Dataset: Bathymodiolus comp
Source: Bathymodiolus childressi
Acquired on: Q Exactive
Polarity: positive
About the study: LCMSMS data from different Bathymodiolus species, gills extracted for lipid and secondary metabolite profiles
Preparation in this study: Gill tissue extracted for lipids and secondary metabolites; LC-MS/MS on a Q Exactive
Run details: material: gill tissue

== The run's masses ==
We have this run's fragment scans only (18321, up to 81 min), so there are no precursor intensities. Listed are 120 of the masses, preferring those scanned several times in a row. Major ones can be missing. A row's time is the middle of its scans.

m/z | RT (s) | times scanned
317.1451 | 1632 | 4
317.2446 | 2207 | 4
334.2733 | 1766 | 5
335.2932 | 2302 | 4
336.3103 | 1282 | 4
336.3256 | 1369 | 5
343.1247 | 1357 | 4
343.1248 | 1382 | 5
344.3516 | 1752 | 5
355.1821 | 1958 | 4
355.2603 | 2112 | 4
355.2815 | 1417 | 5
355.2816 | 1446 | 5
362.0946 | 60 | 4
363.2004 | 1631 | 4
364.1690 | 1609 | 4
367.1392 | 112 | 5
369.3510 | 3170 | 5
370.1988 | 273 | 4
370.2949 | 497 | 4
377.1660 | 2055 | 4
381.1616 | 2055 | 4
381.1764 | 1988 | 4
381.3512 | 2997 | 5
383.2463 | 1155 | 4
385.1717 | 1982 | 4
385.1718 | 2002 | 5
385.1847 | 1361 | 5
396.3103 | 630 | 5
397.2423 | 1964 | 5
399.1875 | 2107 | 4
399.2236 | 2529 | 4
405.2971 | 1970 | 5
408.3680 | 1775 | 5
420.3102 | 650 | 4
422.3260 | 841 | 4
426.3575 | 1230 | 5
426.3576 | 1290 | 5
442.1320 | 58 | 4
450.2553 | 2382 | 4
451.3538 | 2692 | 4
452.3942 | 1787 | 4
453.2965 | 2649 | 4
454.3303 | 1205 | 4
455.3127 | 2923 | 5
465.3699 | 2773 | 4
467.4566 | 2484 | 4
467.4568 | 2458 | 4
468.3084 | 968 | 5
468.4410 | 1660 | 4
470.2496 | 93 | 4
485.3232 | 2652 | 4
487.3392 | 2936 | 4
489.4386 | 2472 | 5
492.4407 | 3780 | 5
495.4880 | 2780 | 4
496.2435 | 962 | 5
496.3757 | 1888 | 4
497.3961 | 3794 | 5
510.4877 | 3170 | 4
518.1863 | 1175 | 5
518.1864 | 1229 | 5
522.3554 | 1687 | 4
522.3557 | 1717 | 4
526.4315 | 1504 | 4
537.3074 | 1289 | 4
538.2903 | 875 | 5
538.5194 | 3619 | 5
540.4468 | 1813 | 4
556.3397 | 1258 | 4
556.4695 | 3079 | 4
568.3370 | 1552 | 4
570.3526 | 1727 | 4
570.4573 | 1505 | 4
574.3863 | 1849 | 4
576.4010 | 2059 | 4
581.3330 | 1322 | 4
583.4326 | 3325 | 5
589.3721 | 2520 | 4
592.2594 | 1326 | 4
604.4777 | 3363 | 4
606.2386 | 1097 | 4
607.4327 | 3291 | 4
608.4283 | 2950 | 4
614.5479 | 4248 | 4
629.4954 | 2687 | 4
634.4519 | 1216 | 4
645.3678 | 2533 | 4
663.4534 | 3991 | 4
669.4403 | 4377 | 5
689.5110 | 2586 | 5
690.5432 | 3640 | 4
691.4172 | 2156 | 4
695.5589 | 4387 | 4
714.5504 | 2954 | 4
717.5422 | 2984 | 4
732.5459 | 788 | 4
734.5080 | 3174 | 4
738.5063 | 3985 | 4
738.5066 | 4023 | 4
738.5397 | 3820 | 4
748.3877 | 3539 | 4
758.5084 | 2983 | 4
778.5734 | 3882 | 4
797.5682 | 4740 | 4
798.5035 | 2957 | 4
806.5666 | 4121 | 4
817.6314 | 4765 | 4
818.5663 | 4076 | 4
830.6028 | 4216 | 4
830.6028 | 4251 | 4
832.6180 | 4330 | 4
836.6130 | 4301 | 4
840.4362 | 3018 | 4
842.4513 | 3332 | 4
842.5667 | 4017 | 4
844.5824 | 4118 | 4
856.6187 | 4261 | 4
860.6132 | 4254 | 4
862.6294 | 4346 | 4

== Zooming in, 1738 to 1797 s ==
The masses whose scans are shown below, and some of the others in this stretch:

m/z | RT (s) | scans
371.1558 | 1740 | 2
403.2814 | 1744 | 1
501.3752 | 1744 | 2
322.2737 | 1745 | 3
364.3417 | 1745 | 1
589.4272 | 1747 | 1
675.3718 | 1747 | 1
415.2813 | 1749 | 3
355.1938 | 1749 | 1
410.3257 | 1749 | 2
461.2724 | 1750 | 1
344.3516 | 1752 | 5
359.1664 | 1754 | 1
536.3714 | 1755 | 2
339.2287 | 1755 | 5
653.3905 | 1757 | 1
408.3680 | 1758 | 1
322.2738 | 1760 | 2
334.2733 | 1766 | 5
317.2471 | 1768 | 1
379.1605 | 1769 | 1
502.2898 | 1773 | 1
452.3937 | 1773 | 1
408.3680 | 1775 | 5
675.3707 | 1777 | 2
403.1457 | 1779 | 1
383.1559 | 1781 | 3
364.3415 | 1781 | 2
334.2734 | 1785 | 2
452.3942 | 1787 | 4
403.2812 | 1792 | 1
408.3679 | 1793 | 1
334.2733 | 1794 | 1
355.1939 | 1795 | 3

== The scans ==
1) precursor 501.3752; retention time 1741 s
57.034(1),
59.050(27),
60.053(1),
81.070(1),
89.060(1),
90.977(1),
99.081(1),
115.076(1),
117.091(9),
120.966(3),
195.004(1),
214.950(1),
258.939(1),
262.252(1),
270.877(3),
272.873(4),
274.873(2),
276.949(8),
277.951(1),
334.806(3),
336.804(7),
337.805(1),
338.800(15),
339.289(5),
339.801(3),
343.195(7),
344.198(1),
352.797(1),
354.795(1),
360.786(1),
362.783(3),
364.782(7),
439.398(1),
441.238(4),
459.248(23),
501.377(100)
Ion formula probably C26H54NaO7+. Another ion of the same compound would help confirm this.

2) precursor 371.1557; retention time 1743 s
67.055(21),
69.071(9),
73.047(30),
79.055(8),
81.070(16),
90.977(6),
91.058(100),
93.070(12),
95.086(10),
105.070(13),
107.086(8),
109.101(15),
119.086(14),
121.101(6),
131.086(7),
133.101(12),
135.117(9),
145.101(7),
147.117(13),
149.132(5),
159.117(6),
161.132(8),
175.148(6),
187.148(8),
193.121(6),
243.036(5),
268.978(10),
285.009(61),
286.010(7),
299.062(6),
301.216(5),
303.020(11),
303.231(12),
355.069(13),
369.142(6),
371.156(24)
Small ions: 119.086 C9H11+, 109.101 C8H13+, 105.070 C8H9+, 81.070 C6H9+, 67.055 C5H7+.

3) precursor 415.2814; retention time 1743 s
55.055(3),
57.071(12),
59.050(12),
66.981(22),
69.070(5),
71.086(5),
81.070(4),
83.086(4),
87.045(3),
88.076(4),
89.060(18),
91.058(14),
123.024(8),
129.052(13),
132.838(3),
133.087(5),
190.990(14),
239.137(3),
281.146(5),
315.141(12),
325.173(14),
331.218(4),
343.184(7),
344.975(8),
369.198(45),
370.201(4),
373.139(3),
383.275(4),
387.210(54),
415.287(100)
Small ions: 133.087 C6H13O3+, 89.060 C4H9O2+, 71.086 C5H11+, 69.070 C5H9+, 59.050 C3H7O+.

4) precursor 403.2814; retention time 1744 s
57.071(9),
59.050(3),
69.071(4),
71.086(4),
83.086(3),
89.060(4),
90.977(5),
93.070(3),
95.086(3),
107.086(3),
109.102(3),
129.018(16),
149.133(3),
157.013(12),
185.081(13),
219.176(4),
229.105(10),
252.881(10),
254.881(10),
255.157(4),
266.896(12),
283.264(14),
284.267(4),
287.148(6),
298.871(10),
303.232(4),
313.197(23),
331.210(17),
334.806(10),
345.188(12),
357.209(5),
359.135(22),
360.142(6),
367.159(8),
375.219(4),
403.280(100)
Ion formula probably C23H40NaO4+. Another ion of the same compound would help confirm this.

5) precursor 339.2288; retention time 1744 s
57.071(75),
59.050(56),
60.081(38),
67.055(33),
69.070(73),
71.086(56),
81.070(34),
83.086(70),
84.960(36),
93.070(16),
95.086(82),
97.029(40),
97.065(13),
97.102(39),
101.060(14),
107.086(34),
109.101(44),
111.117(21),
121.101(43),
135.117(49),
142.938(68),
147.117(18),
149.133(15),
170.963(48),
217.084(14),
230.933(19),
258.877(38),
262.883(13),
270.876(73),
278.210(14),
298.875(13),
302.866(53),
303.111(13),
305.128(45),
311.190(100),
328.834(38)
Ion formula probably C21H32NaO2+. Another ion of the same compound would help confirm this.

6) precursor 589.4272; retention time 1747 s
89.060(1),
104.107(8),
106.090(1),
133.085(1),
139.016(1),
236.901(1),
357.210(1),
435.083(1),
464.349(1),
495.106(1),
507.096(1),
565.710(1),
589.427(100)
Ion formula probably C30H62NaO9+. This scan alone may not settle the call.

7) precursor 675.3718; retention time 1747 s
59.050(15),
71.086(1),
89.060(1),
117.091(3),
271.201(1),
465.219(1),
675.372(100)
Small ions: 117.091 C6H13O2+, 89.060 C4H9O2+, 71.086 C5H11+, 59.050 C3H7O+.

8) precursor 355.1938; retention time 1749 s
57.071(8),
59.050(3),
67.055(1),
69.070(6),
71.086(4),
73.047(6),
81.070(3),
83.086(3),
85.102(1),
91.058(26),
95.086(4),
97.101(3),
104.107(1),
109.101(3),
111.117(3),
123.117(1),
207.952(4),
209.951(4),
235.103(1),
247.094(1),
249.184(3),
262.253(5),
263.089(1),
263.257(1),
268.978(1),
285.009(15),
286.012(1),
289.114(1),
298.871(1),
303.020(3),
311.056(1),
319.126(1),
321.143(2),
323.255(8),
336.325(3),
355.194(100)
Small ions: 95.086 C7H11+, 81.070 C6H9+, 71.086 C5H11+, 69.070 C5H9+, 57.071 C4H9+.

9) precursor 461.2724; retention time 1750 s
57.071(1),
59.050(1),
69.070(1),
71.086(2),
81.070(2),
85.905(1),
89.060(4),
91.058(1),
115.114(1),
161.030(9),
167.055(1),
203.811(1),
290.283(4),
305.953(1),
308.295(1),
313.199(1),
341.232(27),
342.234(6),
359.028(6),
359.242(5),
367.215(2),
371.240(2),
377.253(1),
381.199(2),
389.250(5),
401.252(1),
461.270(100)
Small ions: 89.060 C4H9O2+, 81.070 C6H9+, 71.086 C5H11+.

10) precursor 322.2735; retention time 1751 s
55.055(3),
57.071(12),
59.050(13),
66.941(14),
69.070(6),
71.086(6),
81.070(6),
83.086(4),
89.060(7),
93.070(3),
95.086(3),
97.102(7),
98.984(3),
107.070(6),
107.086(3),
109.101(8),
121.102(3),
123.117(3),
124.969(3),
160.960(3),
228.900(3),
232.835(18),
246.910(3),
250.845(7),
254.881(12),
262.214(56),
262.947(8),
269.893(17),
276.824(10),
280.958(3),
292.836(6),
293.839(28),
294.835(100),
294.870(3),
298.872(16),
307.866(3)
Ion C20H36NO2+, likely [M+NH4]+ of C20H32O2; structure open. Much of the strong signal is not assigned to this ion.

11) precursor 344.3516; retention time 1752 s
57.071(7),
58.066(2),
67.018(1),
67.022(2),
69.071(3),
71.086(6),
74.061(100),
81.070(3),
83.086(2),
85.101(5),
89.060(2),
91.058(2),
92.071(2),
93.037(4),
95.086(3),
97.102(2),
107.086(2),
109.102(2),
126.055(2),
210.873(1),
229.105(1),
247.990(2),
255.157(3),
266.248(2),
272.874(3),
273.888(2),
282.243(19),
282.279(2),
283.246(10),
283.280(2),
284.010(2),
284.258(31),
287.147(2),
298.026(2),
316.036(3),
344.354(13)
Ion formula probably C21H46NO2+.

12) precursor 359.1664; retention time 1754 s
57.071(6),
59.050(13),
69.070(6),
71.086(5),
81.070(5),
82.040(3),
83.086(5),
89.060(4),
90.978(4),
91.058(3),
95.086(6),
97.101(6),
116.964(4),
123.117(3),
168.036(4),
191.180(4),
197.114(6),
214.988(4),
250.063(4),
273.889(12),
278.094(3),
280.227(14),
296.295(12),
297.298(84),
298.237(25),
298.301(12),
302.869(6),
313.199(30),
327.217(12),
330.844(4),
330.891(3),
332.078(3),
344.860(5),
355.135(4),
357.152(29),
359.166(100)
Small ions: 97.101 C7H13+, 95.086 C7H11+, 69.070 C5H9+, 59.050 C3H7O+, 57.071 C4H9+.

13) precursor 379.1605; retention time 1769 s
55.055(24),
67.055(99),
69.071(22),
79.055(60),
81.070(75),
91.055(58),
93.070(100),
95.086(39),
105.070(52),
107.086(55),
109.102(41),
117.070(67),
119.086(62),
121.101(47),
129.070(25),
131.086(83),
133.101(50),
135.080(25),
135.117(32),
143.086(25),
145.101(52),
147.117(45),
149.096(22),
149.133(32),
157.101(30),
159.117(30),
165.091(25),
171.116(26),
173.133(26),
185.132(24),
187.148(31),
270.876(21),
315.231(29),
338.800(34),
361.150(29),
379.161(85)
Losses from the precursor: C12H20O10 to 55.055. Ranked ion formulas (unconfirmed): C16H27O10+ 0.64. Assuming C16H27O10+: fragment formulas: 131.086 C10H11+, 93.070 C7H9+, 67.055 C5H7+.

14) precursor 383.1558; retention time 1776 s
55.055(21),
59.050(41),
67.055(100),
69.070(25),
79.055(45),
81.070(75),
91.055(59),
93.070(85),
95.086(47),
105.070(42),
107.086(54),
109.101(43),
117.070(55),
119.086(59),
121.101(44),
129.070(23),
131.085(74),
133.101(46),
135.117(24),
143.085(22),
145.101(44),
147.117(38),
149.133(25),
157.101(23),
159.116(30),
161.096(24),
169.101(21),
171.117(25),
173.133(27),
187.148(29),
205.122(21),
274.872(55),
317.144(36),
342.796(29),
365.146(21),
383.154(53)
Losses from the precursor: H2O to 365.146, C12H20O10 to 59.050. Small ions: 131.085 C10H11+, 93.070 C7H9+, 91.055 C7H7+, 81.070 C6H9+, 67.055 C5H7+. Ranked ion formulas (unconfirmed): C15H27O11+ 0.65; C16H23N4O7+ 0.35. Top candidate: [M+H]+ of C15H26O11.

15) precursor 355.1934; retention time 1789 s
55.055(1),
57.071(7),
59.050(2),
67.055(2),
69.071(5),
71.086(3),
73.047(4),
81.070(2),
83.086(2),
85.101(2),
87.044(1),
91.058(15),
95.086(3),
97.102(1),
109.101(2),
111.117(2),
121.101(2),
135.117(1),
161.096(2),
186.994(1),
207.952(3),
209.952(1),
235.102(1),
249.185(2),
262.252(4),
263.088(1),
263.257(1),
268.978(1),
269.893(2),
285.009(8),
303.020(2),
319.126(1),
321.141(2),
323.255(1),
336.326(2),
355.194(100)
Small ions: 95.086 C7H11+, 83.086 C6H11+, 71.086 C5H11+, 69.071 C5H9+, 59.050 C3H7O+.

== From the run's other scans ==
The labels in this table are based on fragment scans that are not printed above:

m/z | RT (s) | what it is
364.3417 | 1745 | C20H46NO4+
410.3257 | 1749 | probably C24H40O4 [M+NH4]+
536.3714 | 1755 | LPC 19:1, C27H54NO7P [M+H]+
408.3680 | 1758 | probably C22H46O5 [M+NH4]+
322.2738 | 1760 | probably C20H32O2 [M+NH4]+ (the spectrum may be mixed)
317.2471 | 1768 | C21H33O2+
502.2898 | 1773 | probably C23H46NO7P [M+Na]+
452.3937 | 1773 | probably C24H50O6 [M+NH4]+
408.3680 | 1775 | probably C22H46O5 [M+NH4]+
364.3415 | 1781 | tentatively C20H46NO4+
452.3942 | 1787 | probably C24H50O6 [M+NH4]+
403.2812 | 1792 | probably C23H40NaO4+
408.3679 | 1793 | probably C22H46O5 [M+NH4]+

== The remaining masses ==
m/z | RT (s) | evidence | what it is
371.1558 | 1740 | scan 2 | unknown
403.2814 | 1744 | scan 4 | tentatively C23H40NaO4+
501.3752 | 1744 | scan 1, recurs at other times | tentatively C26H54NaO7+ (perhaps background, or a peak's tail)
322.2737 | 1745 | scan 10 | probably C20H32O2 [M+NH4]+ (the spectrum may be mixed)
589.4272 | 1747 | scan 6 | tentatively C30H62NaO9+
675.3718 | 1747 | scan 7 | unknown
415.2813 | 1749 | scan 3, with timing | probably [M+Na]+ of the molecule that gives 410.3257 (C24H40O4)
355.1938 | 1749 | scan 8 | unknown
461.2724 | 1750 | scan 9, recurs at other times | unknown (perhaps background, or a peak's tail)
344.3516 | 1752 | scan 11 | tentatively C21H46NO2+
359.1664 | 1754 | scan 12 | unknown
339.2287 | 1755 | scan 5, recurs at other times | tentatively C21H32NaO2+ (perhaps background, or a peak's tail)
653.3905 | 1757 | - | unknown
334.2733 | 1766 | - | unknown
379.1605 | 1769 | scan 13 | unknown
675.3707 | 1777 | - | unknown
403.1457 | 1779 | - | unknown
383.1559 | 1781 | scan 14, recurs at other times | unknown (perhaps background, or a peak's tail)
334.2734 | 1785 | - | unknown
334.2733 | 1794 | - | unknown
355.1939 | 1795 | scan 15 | unknown

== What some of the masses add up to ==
- At 1749 s, 2 masses probably come from one molecule, C24H40O4: 410.3257 [M+NH4]+ and 415.2813 [M+Na]+.